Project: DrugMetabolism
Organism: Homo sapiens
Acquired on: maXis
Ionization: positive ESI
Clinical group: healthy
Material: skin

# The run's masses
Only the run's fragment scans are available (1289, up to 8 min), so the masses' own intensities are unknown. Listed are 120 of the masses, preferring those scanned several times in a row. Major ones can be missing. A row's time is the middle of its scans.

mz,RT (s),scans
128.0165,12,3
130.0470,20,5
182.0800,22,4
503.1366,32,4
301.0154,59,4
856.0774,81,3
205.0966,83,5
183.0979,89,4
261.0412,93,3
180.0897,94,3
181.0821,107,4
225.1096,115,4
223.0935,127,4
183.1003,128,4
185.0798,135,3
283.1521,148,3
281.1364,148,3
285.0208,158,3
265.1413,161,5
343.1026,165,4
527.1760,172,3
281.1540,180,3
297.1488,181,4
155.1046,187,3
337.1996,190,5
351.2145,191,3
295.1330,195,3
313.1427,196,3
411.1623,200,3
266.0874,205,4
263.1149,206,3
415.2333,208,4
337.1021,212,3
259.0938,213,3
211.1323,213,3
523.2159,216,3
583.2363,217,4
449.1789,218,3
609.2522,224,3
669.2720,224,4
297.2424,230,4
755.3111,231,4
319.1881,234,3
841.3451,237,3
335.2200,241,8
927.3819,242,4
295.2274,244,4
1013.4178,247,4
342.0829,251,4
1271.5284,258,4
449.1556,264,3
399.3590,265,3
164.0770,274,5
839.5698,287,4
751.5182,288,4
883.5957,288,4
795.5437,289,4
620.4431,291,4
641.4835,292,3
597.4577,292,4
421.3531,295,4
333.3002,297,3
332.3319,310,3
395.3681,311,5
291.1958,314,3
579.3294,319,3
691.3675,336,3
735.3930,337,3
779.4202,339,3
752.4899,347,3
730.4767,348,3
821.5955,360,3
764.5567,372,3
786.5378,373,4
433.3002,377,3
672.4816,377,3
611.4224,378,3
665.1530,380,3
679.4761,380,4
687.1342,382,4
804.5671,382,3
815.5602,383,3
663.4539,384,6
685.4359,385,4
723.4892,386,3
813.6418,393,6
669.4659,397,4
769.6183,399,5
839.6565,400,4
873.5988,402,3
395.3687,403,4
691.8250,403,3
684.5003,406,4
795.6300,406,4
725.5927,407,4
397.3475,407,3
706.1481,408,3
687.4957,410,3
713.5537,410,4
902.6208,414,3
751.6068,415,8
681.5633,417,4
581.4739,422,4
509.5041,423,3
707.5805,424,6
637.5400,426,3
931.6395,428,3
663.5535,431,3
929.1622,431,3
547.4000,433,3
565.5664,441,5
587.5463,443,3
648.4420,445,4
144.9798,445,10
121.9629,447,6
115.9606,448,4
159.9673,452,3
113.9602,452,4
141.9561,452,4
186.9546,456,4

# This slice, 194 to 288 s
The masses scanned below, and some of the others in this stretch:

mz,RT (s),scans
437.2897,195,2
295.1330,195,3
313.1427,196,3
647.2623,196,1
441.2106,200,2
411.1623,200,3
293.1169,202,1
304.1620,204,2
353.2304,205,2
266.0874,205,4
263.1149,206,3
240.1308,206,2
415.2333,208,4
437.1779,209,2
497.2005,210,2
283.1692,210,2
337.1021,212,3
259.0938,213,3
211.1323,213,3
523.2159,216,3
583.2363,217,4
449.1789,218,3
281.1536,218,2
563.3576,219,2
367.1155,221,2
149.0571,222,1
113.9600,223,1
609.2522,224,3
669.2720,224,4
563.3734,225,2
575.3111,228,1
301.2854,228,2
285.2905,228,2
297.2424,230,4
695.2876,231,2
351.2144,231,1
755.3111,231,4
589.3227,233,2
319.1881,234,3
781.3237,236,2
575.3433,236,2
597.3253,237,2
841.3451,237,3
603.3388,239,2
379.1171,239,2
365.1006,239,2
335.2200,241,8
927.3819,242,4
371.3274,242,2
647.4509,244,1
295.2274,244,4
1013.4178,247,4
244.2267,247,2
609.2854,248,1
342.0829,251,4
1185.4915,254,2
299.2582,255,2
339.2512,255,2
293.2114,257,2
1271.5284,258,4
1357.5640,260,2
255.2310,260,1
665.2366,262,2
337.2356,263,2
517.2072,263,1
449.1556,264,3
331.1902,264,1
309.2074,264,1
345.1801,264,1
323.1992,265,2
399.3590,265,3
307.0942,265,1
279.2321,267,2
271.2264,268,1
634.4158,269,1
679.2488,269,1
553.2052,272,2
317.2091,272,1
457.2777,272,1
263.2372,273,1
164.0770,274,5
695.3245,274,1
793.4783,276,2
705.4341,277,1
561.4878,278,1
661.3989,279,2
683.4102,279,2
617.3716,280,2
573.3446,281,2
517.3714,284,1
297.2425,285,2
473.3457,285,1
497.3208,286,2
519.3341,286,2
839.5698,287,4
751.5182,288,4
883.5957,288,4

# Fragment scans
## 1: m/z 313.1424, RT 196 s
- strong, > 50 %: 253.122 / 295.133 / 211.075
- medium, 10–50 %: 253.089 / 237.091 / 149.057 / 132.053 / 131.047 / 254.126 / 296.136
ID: Likely formula C19H20O4 ([M+H]+, ion C19H21O4+). Confidence 0.91.
Peaks: 295.133: C19H19O3+ | 253.122: C17H17O2+ | 237.091: C16H13O2+ | 211.075: C14H11O2+ | 131.047: C9H7O+

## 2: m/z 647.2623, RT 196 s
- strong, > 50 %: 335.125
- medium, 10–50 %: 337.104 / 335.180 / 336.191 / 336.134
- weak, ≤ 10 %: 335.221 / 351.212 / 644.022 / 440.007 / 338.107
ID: Appears at about the same time as scan 1, and together they fit one molecule, C19H20O4, as [M+H]+ there and [2M+Na]+ here. So this ion is probably C38H40NaO8+.

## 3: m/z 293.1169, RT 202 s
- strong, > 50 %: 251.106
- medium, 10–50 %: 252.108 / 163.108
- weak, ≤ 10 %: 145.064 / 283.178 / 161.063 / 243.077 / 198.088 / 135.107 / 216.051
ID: Likely formula C19H16O3 ([M+H]+, ion C19H17O3+). Confidence 0.74.
Peaks: 251.106: C17H15O2+ | 243.077: C18H11O+ | 145.064: C10H9O+

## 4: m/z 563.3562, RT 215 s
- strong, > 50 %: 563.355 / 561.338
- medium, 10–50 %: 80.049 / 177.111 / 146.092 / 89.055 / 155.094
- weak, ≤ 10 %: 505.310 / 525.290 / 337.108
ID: Low-mass fragments fit 80.049 C5H6N+.

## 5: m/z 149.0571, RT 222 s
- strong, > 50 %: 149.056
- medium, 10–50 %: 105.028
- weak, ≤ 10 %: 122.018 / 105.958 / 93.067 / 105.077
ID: Tentative composition C4H9N2O4+. Possibly formed in the source. Confidence 0.82.
Peaks: 149.056: C4H9N2O4+ (precursor) | 105.028: C2H5N2O3+ | 93.067: C2H9N2O2+

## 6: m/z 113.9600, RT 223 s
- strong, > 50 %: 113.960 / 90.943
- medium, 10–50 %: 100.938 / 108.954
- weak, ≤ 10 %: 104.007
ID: Reads as inorganic or metal-containing ion. Confidence 0.80.

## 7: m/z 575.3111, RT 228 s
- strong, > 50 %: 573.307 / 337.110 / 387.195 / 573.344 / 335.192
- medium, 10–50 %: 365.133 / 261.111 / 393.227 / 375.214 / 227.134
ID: Tentative composition C28H47O12+. A better scan would help confirm this. Some main peaks are unassigned, so the spectrum may be mixed.

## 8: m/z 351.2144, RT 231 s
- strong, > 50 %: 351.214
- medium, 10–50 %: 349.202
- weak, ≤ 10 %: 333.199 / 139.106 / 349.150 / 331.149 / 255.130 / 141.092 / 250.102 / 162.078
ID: Tentative composition C18H32NaO5+. This spectrum alone may not be enough to confirm it.

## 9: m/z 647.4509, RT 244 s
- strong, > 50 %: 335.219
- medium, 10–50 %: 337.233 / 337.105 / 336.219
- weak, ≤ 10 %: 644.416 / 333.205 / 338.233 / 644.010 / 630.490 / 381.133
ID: Ion formula C36H64NaO8+; adduct and structure open. Confidence 0.98.

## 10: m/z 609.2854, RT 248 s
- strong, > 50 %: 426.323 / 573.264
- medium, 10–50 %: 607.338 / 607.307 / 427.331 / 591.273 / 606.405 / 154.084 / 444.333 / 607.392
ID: Precursor loses H2O to 591.273, 2 H2O to 573.264.

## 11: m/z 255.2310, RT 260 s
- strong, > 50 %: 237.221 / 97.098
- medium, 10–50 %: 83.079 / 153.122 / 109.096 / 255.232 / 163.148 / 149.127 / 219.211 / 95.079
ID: Ion formula C16H31O2+; adduct and structure open. Some main peaks are unassigned, so the spectrum may be mixed.

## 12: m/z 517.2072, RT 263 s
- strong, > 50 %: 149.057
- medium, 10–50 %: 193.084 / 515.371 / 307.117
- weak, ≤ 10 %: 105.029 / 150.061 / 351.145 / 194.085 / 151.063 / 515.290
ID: Tentative composition C27H33O10+. Confidence 0.67.
Possible structures for C27H32O10 [M+H]+ (probability): O=C(CCCC(=O)OCCOCCOC(=O)c1ccccc1)OCCOCCOC(=O)c1ccccc1 (in silico) (0.17) | something else (0.83)
Peaks: 307.117: C16H19O6+ | 193.084: C11H13O3+ | 149.057: C9H9O2+

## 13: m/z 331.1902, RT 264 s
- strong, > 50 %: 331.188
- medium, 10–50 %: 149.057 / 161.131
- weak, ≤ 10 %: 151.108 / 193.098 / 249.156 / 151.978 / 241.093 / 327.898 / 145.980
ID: Tentative composition C20H27O4+. A better scan would help confirm this.

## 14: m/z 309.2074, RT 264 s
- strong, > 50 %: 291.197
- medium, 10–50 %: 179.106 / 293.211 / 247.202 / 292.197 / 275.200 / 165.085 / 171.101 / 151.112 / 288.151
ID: Tentative composition C18H29O4+. Confidence 0.57.
Possible structures for C18H28O4 [M+H]+ (probability): C=CCC1OC2OC3(C)CCC4C(C)CCC(C1C)C24OO3 (0.15) | something else (0.85)
Peaks: 291.197: C18H27O3+ | 247.202: C17H27O+ | 179.106: C11H15O2+ | 171.101: C9H15O3+ | 151.112: C10H15O+

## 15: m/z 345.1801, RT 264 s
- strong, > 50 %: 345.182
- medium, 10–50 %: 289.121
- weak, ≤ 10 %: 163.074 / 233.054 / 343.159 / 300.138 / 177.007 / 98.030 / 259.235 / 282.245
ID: Tentative composition C19H25N2O4+. A better scan would help confirm this.

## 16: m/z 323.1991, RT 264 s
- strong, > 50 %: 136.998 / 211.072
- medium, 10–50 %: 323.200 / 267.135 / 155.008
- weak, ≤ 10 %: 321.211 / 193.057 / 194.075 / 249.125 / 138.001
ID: Likely butyl 3-dibutoxyphosphorylpropanoate, CCCCOC(=O)CCP(=O)(OCCCC)OCCCC (C15H31O5P, [M+H]+). Confidence 0.70. Likely class: Organic phosphonic acids and derivatives.
Possible structures for C15H31O5P [M+H]+ (probability): butyl 3-dibutoxyphosphorylpropanoate, CCCCOC(=O)CCP(=O)(OCCCC)OCCCC (0.70) | something else (0.30)
Peaks: 323.200: C15H32O5P+ (precursor) | 267.135: C11H24O5P+ | 249.125: C11H22O4P+ | 211.072: C7H16O5P+ | 155.008: C3H8O5P+ | 136.998: C3H6O4P+

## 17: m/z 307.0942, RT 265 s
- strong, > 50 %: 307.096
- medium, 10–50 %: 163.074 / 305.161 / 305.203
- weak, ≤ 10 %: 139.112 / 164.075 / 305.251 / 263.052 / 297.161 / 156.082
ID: Tentative composition C17H16NaO4+. A better scan would help confirm this.

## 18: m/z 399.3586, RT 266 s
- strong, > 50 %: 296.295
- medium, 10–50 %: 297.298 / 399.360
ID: Likely pendecamaine, CCCCCCCCCCCCCCCC(=O)NCCC[N+](C)(C)CC(=O)[O-] or a close isomer (C23H46N2O3, [M+H]+). Confidence 0.80. Likely class: Carboxylic acids and derivatives.
Peaks: 399.360: C23H47N2O3+ (precursor) | 296.295: C19H38NO+

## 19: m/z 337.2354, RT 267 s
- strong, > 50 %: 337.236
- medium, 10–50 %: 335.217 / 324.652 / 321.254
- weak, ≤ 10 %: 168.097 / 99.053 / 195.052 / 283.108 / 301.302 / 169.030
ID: Tentative composition C18H34NaO4+. A better scan would help confirm this.

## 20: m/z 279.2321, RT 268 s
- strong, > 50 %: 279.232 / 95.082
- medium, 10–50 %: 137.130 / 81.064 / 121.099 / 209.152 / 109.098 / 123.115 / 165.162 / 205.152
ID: Ion formula C18H31O2+; adduct and structure open.

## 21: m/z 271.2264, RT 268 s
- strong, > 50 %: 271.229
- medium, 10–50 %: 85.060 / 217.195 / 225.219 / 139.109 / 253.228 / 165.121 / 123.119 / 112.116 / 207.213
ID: Precursor loses CH2O2 to 225.219, 3 H2O to 217.195.

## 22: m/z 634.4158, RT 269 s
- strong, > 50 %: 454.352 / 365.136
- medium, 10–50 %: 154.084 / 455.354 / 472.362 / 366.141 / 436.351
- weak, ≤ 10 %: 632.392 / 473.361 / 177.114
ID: Precursor loses C6H10O5 to 472.362, C6H12O6 to 454.352.

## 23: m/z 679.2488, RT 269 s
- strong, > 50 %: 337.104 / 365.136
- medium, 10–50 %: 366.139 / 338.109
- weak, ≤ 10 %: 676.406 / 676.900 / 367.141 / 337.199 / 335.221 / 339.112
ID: Tentative composition C38H40NaO10+. This ion alone may not settle the call. Confidence 0.57.

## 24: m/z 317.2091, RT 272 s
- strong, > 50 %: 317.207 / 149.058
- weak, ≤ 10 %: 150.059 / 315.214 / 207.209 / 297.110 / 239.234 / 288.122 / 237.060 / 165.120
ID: Tentative composition C20H29O3+. A better scan would help confirm this. Confidence 0.67.
Peaks: 317.207: C20H29O3+ (precursor) | 149.058: C9H9O2+

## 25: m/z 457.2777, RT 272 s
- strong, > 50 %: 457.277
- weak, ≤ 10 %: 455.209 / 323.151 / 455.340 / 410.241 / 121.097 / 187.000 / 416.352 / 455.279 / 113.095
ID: Tentative composition C22H42NaO8+. This ion alone may not settle the call.

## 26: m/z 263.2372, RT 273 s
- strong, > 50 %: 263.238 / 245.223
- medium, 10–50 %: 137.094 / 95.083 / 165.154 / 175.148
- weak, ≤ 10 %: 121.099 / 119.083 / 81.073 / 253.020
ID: Ion formula C18H31O+; adduct and structure open.

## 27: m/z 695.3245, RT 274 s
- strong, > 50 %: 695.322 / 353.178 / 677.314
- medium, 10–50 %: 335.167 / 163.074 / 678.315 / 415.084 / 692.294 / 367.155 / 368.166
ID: Ranked ion formulas (unconfirmed): C35H51O14+, score 0.61. If right, neutral C35H50O14, [M+H]+. Assuming C35H51O14+: assigned ions: 677.314 C35H49O13+, 415.084 C17H19O12+, 353.178 C15H29O9+, 335.167 C15H27O8+, 163.074 C10H11O2+. Precursor loses H2O to 677.314.

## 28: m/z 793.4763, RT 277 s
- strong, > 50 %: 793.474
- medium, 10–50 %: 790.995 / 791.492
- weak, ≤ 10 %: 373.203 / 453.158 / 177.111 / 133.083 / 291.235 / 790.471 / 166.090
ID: Tentative composition C36H73O18+.

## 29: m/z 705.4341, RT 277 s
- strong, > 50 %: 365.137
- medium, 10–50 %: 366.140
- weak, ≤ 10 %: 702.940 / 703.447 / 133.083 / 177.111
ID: Ranked ion formulas (unconfirmed): C43H61O8+, score 0.19.

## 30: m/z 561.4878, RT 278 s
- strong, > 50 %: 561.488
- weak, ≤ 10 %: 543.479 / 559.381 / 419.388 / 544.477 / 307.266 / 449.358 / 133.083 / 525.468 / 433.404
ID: Tentative composition C36H65O4+. Confidence 0.59.
Peaks: 561.488: C36H65O4+ (precursor) | 543.479: C36H63O3+ | 525.468: C36H61O2+ | 449.358: C28H49O4+ | 433.404: C29H53O2+ | 419.388: C28H51O2+

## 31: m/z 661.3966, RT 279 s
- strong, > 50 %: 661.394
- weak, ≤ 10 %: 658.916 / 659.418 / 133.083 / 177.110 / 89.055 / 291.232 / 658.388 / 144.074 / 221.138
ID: Tentative composition C30H61O15+.

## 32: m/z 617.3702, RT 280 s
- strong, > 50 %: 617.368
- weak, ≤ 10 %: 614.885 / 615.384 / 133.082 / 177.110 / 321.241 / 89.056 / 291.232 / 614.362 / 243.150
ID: Tentative composition C28H57O14+. A better scan would help confirm this.

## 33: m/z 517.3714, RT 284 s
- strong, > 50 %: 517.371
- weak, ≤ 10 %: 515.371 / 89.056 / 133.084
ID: Tentative composition C26H54NaO8+. A better scan would help confirm this.

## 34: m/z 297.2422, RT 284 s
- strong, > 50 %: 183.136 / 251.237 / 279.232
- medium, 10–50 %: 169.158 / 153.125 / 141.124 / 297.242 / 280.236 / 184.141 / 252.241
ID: Likely formula C18H32O3 ([M+H]+, ion C18H33O3+). Confidence 0.85.
Peaks: 297.242: C18H33O3+ (precursor) | 279.232: C18H31O2+ | 251.237: C17H31O+ | 183.136: C11H19O2+ | 169.158: C11H21O+

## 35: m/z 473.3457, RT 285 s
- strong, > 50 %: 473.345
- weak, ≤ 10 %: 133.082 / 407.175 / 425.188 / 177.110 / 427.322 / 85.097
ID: Tentative composition C24H50NaO7+. A better scan would help confirm this.

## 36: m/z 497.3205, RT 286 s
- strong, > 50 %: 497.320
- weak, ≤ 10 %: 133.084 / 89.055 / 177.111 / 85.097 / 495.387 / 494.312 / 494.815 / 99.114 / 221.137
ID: Not annotated.

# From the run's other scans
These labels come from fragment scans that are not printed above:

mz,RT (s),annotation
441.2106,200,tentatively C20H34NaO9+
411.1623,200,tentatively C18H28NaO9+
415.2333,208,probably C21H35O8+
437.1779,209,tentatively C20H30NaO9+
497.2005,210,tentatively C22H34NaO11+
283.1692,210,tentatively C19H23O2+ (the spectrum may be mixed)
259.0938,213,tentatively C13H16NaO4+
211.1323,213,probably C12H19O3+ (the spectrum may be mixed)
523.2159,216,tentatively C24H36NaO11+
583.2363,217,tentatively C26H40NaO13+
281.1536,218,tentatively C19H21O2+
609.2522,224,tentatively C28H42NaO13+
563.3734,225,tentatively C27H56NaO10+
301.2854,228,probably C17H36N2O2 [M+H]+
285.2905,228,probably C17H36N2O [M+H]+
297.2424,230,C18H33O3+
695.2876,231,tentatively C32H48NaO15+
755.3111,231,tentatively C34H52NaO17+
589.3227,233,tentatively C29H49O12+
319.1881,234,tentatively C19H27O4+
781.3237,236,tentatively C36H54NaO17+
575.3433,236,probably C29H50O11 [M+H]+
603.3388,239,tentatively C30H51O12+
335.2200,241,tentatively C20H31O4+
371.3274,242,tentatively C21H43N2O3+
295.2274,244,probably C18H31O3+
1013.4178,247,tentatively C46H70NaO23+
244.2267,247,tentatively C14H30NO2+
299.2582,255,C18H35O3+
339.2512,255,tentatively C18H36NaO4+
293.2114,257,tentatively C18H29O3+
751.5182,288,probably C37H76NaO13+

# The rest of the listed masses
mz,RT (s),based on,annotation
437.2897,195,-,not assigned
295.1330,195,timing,probably [M+H-H2O]+ of the molecule that gives 313.1427 (C19H20O4)
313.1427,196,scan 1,probably C19H20O4 [M+H]+
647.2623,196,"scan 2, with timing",probably [2M+Na]+ of the molecule that gives 313.1427 (C19H20O4)
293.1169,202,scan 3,probably C19H16O3 [M+H]+
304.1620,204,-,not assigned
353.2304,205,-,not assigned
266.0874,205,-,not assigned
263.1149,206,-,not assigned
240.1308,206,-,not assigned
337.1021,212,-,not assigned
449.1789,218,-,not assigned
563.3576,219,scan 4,not assigned
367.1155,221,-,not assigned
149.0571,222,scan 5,tentatively C4H9N2O4+
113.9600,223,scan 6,probably an inorganic or metal-containing ion
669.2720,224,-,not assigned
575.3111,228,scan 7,tentatively C28H47O12+ (the spectrum may be mixed)
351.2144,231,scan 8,tentatively C18H32NaO5+
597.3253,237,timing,probably [M+Na]+ of the molecule that gives 575.3433 (C29H50O11)
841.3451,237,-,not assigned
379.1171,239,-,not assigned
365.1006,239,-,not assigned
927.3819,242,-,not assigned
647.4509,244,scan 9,C36H64NaO8+
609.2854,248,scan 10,not assigned
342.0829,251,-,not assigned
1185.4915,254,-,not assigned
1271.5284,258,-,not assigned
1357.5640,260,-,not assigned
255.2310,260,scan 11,probably C16H31O2+ (the spectrum may be mixed)
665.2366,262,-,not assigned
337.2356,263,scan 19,tentatively C18H34NaO4+
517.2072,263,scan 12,tentatively C27H33O10+
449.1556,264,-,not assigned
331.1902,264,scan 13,tentatively C20H27O4+
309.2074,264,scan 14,tentatively C18H29O4+
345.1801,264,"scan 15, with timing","tentatively C19H25N2O4+, though it may just be [M+Na]+ of the molecule that gives 323.1992 (likely butyl 3-dibutoxyphosphorylpropanoate), usually a lab contaminant"
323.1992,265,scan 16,"likely butyl 3-dibutoxyphosphorylpropanoate, C15H31O5P [M+H]+, usually a lab contaminant"
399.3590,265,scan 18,"likely pendecamaine or an isomer, C23H46N2O3 [M+H]+, usually a lab contaminant"
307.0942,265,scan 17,tentatively C17H16NaO4+
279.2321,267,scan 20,probably C18H31O2+
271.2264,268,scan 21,not assigned
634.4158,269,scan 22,not assigned
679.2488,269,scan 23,tentatively C38H40NaO10+
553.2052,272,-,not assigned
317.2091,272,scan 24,tentatively C20H29O3+
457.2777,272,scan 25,tentatively C22H42NaO8+
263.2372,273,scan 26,probably C18H31O+
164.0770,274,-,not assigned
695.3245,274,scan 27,not assigned
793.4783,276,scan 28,"tentatively C36H73O18+, in a PEG-type series, so probably a contaminant"
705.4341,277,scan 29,not assigned
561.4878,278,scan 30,tentatively C36H65O4+
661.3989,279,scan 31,"tentatively C30H61O15+, in a PEG-type series, so probably a contaminant"
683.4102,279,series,"probably a PEG-type polymer or detergent, one of a series with steps of C2H4O"
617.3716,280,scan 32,"tentatively C28H57O14+, in a PEG-type series, so probably a contaminant"
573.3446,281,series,"probably a PEG-type polymer or detergent, one of a series with steps of C2H4O"
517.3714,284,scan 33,tentatively C26H54NaO8+
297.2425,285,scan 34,probably C18H32O3 [M+H]+
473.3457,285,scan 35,tentatively C24H50NaO7+
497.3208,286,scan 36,not assigned
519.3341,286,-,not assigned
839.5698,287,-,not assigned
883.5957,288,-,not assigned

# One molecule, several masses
- At 196 s, 3 masses probably come from one molecule, C19H20O4: 313.1427 [M+H]+, 295.1330 [M+H-H2O]+ and 647.2623 [2M+Na]+.
- At 236 s, 2 masses probably come from one molecule, C29H50O11: 575.3433 [M+H]+ and 597.3253 [M+Na]+.